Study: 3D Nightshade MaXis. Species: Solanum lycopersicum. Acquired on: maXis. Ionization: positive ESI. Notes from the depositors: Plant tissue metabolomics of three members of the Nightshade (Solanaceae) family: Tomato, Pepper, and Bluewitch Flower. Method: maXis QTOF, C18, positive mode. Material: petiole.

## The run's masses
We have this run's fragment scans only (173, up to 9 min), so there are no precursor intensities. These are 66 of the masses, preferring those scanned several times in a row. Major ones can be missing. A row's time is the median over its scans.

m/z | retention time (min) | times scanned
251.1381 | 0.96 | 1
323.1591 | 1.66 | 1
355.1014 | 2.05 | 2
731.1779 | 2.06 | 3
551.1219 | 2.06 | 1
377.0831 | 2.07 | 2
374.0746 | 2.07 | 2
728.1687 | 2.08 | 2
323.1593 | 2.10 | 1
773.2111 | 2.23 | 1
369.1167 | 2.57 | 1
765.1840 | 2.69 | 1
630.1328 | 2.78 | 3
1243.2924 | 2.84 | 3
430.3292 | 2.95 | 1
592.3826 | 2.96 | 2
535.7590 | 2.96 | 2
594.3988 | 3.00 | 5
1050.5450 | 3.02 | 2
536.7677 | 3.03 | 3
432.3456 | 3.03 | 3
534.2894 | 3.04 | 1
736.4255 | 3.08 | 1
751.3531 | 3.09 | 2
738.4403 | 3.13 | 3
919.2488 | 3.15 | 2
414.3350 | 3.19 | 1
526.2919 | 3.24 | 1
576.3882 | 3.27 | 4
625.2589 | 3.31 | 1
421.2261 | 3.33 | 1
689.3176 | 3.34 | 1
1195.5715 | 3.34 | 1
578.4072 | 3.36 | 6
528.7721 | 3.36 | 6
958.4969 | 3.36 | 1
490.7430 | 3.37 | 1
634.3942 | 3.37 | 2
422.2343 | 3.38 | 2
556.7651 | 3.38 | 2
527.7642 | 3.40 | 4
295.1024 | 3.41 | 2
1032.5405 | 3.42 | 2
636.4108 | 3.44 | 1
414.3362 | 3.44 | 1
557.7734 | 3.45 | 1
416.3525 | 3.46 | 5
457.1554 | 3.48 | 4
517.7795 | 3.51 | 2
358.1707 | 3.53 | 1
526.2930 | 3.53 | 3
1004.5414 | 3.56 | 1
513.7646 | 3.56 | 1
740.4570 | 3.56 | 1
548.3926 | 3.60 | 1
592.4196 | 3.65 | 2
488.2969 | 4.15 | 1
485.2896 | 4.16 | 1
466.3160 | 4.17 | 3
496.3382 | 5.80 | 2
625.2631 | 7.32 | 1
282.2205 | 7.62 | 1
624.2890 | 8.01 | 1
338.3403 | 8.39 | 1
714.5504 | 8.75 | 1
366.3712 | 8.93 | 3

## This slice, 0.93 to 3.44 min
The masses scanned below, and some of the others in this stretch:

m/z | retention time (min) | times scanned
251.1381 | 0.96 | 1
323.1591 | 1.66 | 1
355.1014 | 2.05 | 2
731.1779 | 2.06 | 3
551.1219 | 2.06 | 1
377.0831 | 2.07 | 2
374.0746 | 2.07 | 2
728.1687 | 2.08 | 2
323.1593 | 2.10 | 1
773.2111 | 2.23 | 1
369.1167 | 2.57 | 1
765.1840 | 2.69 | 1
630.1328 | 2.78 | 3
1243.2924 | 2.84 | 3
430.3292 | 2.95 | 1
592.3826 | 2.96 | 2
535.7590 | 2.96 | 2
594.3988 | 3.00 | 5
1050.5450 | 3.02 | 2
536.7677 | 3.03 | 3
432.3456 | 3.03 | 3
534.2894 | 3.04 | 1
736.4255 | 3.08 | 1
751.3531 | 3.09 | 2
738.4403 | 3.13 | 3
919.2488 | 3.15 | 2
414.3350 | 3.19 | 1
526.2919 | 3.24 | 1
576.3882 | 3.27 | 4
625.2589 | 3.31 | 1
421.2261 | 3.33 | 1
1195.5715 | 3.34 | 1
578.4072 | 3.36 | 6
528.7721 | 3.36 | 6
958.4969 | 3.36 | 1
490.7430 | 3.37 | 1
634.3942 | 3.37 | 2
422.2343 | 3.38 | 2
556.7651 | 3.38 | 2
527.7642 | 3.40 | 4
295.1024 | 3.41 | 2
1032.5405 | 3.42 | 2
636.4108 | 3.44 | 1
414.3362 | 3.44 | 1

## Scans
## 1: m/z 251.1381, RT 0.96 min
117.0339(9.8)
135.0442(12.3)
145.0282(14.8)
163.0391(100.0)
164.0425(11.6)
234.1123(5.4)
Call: [M+H]+ of C13H18N2O3, probably Caffeoyl putrescin, NCCCCNC(=O)C=Cc1ccc(O)c(O)c1. (p = 0.87).
Structure candidates for C13H18N2O3 [M+H]+, most likely first:
- Caffeoyl putrescin, NCCCCNC(=O)C=Cc1ccc(O)c(O)c1 87%
- none of these 13%
Peak formulas, by exact mass:
- 117.0339: C8H5O+
- 135.0442: C8H7O2+ from *C=Cc1ccc(O)c(O)c1
- 163.0391: C9H7O3+ caffeoyl acylium
- 234.1123: C13H16NO3+ loss of NH3

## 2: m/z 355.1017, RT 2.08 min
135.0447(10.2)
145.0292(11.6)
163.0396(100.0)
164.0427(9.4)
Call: [M+H]+ of Chlorogenic Acid (C16H18O9); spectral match. O=C(C=Cc1ccc(O)c(O)c1)OC1CC(O)(C(=O)O)CC(O)C1O Ambiguous: Cryptochlorogenic acid (O=C(C=Cc1ccc(O)c(O)c1)OC1C(O)CC(O)(C(=O)O)CC1O) fits too.
Peak formulas, by exact mass:
- 135.0447: C8H7O2+
- 145.0292: C9H5O2+
- 163.0396: C9H7O3+

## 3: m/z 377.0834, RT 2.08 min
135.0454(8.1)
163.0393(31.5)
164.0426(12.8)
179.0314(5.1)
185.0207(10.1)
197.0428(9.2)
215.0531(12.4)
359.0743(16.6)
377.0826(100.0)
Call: Comes out with scan 2, and together they fit one molecule, C16H18O9, as [M+H]+ there and [M+Na]+ here. [M+Na]+ of C16H18O9; best candidate, uncertain: Chlorogenic Acid, O=C(C=Cc1ccc(O)c(O)c1)OC1CC(O)(C(=O)O)CC(O)C1O. (p = 0.55).
Structure candidates for C16H18O9 [M+Na]+, most likely first:
- Chlorogenic Acid, O=C(C=Cc1ccc(O)c(O)c1)OC1CC(O)(C(=O)O)CC(O)C1O 55%
- Cryptochlorogenic acid, O=C(C=Cc1ccc(O)c(O)c1)OC1C(O)CC(O)(C(=O)O)CC1O 13%
- 1-Caffeoylquinic acid, O=C(C=Cc1ccc(O)c(O)c1)OC1(C(=O)O)CC(O)C(O)C(O)C1 5%
- none of these 27%
Peak formulas, by exact mass:
- 163.0393: C9H7O3+
- 179.0314: C7H8NaO4+
- 185.0207: C9H6NaO3+
- 359.0743: C16H16NaO8+ loss of H2O
- 377.0826: precursor

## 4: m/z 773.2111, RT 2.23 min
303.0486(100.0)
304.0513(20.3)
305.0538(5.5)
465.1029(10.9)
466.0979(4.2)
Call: [M+H]+ of C33H40O21; a weak lead is CC1OC(OCC2OC(Oc3cc(O)c4c(=O)c(OC5OC(CO)C(O)C(O)C5O)c(-c5ccc(O)c(O)c5)oc4c3)C(O)C(O)C2O)C(O)C(O)C1O or something close to it. (p = 0.53). Likely class: Flavonoids.
Peak formulas, by exact mass:
- 303.0486: C15H11O7+
- 465.1029: C21H21O12+

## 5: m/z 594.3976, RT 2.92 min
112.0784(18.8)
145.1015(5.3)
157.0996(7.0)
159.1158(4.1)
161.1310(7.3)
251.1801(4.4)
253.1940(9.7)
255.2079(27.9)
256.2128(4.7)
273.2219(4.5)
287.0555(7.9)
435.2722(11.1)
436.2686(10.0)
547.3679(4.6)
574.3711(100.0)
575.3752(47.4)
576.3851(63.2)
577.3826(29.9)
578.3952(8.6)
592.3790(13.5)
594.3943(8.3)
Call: Best ion formula, uncertain: C33H56NO8+.

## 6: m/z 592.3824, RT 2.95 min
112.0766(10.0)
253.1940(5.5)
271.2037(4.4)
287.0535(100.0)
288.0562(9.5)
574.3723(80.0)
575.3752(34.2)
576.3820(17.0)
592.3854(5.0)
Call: Best ion formula, uncertain: C33H54NO8+. (p = 0.76). Likely class: Steroids and steroid derivatives.
Structure candidates for C33H53NO8 [M+H]+, most likely first:
- Edpetiline, CC1CCC2N(C1)CC1C3CC4C(CC(=O)C5CC(OC6OC(CO)C(O)C(O)C6O)CCC54C)C3CCC1C2(C)O 11%
- CC1CNC2C(C)C3C(CC4C5CC=C6CC(OC7OC(CO)C(O)C(O)C7O)CCC6(C)C5CCC43C)OC2(O)C1 (in silico) 10%
- none of these 79%
Peak formulas, by exact mass:
- 112.0766: C6H10NO+
- 253.1940: C19H25+
- 271.2037: C19H27O+
- 287.0535: C15H11O6+
- 574.3723: C33H52NO7+ loss of H2O
- 592.3854: precursor

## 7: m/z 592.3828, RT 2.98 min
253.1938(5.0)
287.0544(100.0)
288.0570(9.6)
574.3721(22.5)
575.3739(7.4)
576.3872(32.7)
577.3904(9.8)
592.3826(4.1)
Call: Best ion formula, uncertain: C33H54NO8+. (p = 0.76). Likely class: Steroids and steroid derivatives.
Structure candidates for C33H53NO8 [M+H]+, most likely first:
- Edpetiline, CC1CCC2N(C1)CC1C3CC4C(CC(=O)C5CC(OC6OC(CO)C(O)C(O)C6O)CCC54C)C3CCC1C2(C)O 11%
- CC1CNC2C(C)C3C(CC4C5CC=C6CC(OC7OC(CO)C(O)C(O)C7O)CCC6(C)C5CCC43C)OC2(O)C1 (in silico) 10%
- none of these 79%
Peak formulas, by exact mass:
- 253.1938: C19H25+
- 287.0544: C15H11O6+
- 574.3721: C33H52NO7+ loss of H2O
- 592.3826: precursor

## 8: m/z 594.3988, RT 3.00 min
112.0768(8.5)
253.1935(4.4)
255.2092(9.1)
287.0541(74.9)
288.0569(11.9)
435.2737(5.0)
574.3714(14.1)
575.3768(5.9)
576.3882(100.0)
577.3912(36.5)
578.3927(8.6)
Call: Best ion formula, uncertain: C33H56NO8+. (p = 0.85). Likely class: Steroids and steroid derivatives.
Peak formulas, by exact mass:
- 112.0768: C6H10NO+
- 253.1935: C19H25+
- 255.2092: C19H27+
- 287.0541: C15H11O6+
- 435.2737: C25H39O6+
- 576.3882: C33H54NO7+ loss of H2O

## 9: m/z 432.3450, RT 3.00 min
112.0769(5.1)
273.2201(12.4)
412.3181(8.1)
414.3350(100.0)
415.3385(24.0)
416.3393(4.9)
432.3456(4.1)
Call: [M+H]+ of C27H45NO3; a weak lead is CC1CNC2C(C)C3C(CC4C5CCC6CC(O)CCC6(C)C5CCC43C)OC2(O)C1 or something close to it. (p = 0.51). Likely class: Steroids and steroid derivatives.
Structure candidates for C27H45NO3 [M+H]+, most likely first:
- CC1CNC2C(C)C3C(CC4C5CCC6CC(O)CCC6(C)C5CCC43C)OC2(O)C1 35%
- CC1CNC2(CC1O)OC1CC3C4CCC5CC(O)CCC5(C)C4CCC3(C)C1C2C 6%
- Peimine, CC1CCC2N(C1)CC1C3CC4C(CC(O)C5CC(O)CCC54C)C3CCC1C2(C)O 3%
- none of these 56%
Peak formulas, by exact mass:
- 112.0769: C6H10NO+
- 273.2201: C19H29O+
- 414.3350: C27H44NO2+ loss of H2O
- 432.3456: precursor

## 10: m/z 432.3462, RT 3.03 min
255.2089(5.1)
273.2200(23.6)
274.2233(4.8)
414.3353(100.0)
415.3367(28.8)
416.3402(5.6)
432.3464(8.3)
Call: [M+H]+ of C27H45NO3; a weak lead is CC1CNC2C(C)C3C(CC4C5CCC6CC(O)CCC6(C)C5CCC43C)OC2(O)C1 or something close to it. (p = 0.51).
Structure candidates for C27H45NO3 [M+H]+, most likely first:
- CC1CNC2C(C)C3C(CC4C5CCC6CC(O)CCC6(C)C5CCC43C)OC2(O)C1 35%
- CC1CNC2(CC1O)OC1CC3C4CCC5CC(O)CCC5(C)C4CCC3(C)C1C2C 6%
- Peimine, CC1CCC2N(C1)CC1C3CC4C(CC(O)C5CC(O)CCC54C)C3CCC1C2(C)O 3%
- none of these 56%
Peak formulas, by exact mass:
- 255.2089: C19H27+
- 273.2200: C19H29O+
- 414.3353: C27H44NO2+ loss of H2O
- 432.3464: precursor

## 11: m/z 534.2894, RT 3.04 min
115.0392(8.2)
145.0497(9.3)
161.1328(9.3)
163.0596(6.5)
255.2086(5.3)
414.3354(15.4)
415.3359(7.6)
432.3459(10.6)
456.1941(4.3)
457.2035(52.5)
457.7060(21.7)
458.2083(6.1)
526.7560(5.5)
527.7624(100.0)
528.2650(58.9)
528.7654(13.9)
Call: Fragments with one fitting formula: 161.1328 C12H17+, 115.0392 C5H7O3+. No confident formula. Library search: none.

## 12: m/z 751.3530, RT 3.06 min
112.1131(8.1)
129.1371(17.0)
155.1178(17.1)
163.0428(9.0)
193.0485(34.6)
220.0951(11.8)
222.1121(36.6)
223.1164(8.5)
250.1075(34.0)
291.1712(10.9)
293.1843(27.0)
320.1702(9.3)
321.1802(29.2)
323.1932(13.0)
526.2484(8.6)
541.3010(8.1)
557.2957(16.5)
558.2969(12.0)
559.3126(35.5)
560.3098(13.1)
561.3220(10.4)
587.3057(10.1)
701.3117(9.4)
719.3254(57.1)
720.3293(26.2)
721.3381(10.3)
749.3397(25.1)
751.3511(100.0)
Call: Losses from the precursor: CH4O to 719.3254. Fragments with one fitting formula: 112.1131 C7H14N+. No confident formula. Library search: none.

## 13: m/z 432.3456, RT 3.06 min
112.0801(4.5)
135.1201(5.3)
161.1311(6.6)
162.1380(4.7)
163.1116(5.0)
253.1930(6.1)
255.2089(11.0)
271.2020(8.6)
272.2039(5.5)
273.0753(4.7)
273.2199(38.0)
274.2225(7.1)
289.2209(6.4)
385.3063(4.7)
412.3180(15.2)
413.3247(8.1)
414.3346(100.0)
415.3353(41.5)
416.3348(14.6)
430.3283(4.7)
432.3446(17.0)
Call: C27H46NO3+; most likely C27H45NO3 as [M+H]+. No structure assigned. (p = 0.92). Likely class: Steroids and steroid derivatives. A better scan would help confirm this.
Structure candidates for C27H45NO3 [M+H]+, most likely first:
- CC1CCC2(NC1)OC1CC3C4C(O)CC5CC(O)CCC5(C)C4CCC3(C)C1C2C 7%
- CC1CCC2(NC1)OC1CC3C4CCC5CC(O)CCC5(C)C4(O)CCC3(C)C1C2C 4%
- none of these 89%
Peak formulas, by exact mass:
- 161.1311: C12H17+
- 163.1116: C11H15O+
- 255.2089: C19H27+
- 273.2199: C19H29O+
- 414.3346: C27H44NO2+ loss of H2O
- 432.3446: precursor

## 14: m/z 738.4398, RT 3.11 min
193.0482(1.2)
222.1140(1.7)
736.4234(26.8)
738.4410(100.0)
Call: Composition C39H64NO12+; not identified further. A better scan would help confirm this.

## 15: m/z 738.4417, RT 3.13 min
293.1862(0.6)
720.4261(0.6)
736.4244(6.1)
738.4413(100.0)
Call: Best ion formula, uncertain: C39H64NO12+. A better scan would help confirm this.

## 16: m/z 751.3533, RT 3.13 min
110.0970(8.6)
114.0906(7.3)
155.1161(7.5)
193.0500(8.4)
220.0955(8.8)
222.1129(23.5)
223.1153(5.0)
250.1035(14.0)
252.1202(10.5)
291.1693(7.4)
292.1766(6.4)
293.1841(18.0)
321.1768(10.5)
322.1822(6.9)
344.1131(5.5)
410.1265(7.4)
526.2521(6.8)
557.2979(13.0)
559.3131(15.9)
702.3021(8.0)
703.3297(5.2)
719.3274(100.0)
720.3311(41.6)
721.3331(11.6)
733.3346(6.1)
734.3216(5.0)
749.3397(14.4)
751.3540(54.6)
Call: Losses from the precursor: CH4O to 719.3274. Fragments with one fitting formula: 110.0970 C7H12N+. No confident formula. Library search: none.

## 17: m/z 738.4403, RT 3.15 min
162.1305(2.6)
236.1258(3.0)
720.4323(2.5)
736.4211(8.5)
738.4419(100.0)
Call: Best ion formula, uncertain: C39H64NO12+. A better scan would help confirm this.

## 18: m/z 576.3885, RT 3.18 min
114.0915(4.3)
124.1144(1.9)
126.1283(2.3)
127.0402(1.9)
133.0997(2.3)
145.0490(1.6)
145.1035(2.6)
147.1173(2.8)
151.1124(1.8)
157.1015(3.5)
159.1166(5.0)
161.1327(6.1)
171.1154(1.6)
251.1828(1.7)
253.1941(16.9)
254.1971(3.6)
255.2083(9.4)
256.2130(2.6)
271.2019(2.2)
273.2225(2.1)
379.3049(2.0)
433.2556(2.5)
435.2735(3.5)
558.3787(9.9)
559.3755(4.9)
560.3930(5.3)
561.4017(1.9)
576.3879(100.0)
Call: [M+H]+ of C33H53NO7; a weak lead is 3beta-{O-glucopyranosyloxy}-22alphaN-spirosol-5-ene, CC1CCC2(NC1)OC1CC3C4CC=C5CC(OC6OC(CO)C(O)C(O)C6O)CCC5(C)C4CCC3(C)C1C2C or something close to it. (p = 0.58). Likely class: Steroids and steroid derivatives.
Peak formulas, by exact mass:
- 114.0915: C6H12NO+
- 126.1283: C8H16N+
- 127.0402: C6H7O3+
- 145.0490: C6H9O4+
- 147.1173: C11H15+
- 151.1124: C10H15O+
- 157.1015: C12H13+
- 159.1166: C12H15+
- 161.1327: C12H17+
- 171.1154: C13H15+
- 253.1941: C19H25+
- 273.2225: C19H29O+
- 379.3049: C20H43O6+
- 433.2556: C25H37O6+
- 435.2735: C25H39O6+
- 558.3787: C33H52NO6+ loss of H2O
- 576.3879: precursor

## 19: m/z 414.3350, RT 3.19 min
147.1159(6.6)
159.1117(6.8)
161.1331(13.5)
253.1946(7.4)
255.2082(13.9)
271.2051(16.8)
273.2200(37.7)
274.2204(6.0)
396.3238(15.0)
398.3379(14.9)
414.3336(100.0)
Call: [M+H]+ of C27H43NO2; best candidate, uncertain: Solasodine, CC1CCC2(NC1)OC1CC3C4CC=C5CC(O)CCC5(C)C4CCC3(C)C1C2C. (p = 0.58). Likely class: Steroids and steroid derivatives.
Structure candidates for C27H43NO2 [M+H]+, most likely first:
- Solasodine, CC1CCC2(NC1)OC1CC3C4CC=C5CC(O)CCC5(C)C4CCC3(C)C1C2C 58%
- CC1CCC2(NC1)OC1CC3C4CCC5CCC=C(O)C5(C)C4CCC3(C)C1C2C 3%
- none of these 39%
Peak formulas, by exact mass:
- 147.1159: C11H15+
- 161.1331: C12H17+
- 253.1946: C19H25+
- 271.2051: C19H27O+
- 273.2200: C19H29O+
- 396.3238: C27H42NO+ loss of H2O
- 414.3336: precursor

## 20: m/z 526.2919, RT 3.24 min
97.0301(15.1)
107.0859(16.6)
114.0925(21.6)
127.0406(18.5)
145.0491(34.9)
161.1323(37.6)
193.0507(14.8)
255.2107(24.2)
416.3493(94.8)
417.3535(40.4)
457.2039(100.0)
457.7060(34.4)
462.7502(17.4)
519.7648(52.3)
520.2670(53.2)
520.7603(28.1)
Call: Fragments with one fitting formula: 161.1323 C12H17+, 114.0925 C6H12NO+, 107.0859 C8H11+. No confident formula. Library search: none.

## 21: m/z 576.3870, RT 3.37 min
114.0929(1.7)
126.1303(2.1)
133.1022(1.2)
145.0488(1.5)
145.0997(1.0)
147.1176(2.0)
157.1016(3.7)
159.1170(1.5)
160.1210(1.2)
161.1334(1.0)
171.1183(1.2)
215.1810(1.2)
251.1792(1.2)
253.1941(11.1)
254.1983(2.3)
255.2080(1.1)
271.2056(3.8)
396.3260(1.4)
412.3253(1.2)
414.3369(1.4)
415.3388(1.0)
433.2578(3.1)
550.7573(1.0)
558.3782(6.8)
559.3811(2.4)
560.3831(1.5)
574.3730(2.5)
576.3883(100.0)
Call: [M+H]+ of C33H53NO7; a weak lead is 3beta-{O-glucopyranosyloxy}-22alphaN-spirosol-5-ene, CC1CCC2(NC1)OC1CC3C4CC=C5CC(OC6OC(CO)C(O)C(O)C6O)CCC5(C)C4CCC3(C)C1C2C or something close to it. (p = 0.54).
Peak formulas, by exact mass:
- 133.1022: C10H13+
- 145.0488: C6H9O4+
- 147.1176: C11H15+
- 157.1016: C12H13+
- 159.1170: C12H15+
- 161.1334: C12H17+
- 215.1810: C16H23+
- 251.1792: C19H23+
- 253.1941: C19H25+
- 271.2056: C19H27O+
- 396.3260: C27H42NO+
- 414.3369: C27H44NO2+
- 433.2578: C25H37O6+
- 558.3782: C33H52NO6+ loss of H2O
- 576.3883: precursor

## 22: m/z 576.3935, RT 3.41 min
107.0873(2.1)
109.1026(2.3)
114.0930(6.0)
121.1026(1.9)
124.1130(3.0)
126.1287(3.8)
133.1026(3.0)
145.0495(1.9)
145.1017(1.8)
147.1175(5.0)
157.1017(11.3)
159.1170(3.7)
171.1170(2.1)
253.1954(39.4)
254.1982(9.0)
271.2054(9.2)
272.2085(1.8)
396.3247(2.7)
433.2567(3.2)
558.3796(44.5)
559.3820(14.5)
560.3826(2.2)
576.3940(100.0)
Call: [M+H]+ of C33H53NO7; a weak lead is 3beta-{O-glucopyranosyloxy}-22alphaN-spirosol-5-ene, CC1CCC2(NC1)OC1CC3C4CC=C5CC(OC6OC(CO)C(O)C(O)C6O)CCC5(C)C4CCC3(C)C1C2C or something close to it. (p = 0.51).
Peak formulas, by exact mass:
- 124.1130: C8H14N+
- 126.1287: C8H16N+
- 145.0495: C6H9O4+
- 145.1017: C11H13+
- 147.1175: C11H15+
- 157.1017: C12H13+
- 159.1170: C12H15+
- 171.1170: C13H15+
- 253.1954: C19H25+
- 271.2054: C19H27O+
- 396.3247: C27H42NO+
- 433.2567: C25H37O6+
- 558.3796: C33H52NO6+ loss of H2O
- 576.3940: precursor

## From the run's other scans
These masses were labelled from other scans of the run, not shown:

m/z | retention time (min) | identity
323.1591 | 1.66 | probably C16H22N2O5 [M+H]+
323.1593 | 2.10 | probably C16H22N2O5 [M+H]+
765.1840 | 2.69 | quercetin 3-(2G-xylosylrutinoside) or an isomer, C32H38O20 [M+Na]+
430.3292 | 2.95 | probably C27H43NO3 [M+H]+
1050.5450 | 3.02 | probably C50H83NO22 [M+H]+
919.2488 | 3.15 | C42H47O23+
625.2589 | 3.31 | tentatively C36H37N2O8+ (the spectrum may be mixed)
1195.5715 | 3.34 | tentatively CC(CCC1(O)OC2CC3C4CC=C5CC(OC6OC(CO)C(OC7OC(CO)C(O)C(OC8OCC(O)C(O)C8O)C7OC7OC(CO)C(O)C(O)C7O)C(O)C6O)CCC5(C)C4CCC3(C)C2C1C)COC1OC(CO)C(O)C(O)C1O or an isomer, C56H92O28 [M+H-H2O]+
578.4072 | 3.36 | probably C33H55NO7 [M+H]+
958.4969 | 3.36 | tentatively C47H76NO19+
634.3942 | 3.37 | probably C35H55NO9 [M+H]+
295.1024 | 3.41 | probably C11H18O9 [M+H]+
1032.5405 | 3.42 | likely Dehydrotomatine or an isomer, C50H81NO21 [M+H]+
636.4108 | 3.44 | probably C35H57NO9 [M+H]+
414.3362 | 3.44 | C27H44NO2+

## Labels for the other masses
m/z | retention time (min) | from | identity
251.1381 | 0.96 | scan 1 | likely Caffeoyl putrescin, C13H18N2O3 [M+H]+
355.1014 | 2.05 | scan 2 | putatively Chlorogenic Acid or an isomer, C16H18O9 [M+H]+
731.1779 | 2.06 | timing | probably [2M+Na]+ of the molecule that gives 355.1014 (putatively Chlorogenic Acid or an isomer)
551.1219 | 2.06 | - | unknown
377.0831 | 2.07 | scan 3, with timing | probably [M+Na]+ of the molecule that gives 355.1014 (putatively Chlorogenic Acid or an isomer)
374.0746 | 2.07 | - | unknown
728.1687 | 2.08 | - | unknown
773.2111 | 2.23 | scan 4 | tentatively CC1OC(OCC2OC(Oc3cc(O)c4c(=O)c(OC5OC(CO)C(O)C(O)C5O)c(-c5ccc(O)c(O)c5)oc4c3)C(O)C(O)C2O)C(O)C(O)C1O or an isomer, C33H40O21 [M+H]+
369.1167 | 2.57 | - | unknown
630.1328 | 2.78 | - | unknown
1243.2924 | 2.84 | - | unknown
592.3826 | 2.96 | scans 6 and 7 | tentatively C33H54NO8+
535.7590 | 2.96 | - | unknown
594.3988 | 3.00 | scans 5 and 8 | tentatively C33H56NO8+
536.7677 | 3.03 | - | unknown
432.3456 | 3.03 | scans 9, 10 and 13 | tentatively CC1CNC2C(C)C3C(CC4C5CCC6CC(O)CCC6(C)C5CCC43C)OC2(O)C1 or an isomer, C27H45NO3 [M+H]+
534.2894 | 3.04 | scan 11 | unknown
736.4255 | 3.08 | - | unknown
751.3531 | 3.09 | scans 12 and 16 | unknown
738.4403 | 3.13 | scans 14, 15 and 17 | probably C39H64NO12+
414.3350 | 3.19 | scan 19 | tentatively Solasodine, C27H43NO2 [M+H]+
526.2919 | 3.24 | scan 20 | unknown
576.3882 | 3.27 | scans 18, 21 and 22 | tentatively 3beta-{O-glucopyranosyloxy}-22alphaN-spirosol-5-ene or an isomer, C33H53NO7 [M+H]+
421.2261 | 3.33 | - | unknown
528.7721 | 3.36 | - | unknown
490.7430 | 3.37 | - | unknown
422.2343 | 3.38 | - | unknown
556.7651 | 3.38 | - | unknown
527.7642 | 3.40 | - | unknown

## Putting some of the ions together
- At 2.05 min, 3 masses probably come from one molecule, putatively Chlorogenic Acid or an isomer (C16H18O9): 355.1014 [M+H]+, 377.0831 [M+Na]+ and 731.1779 [2M+Na]+.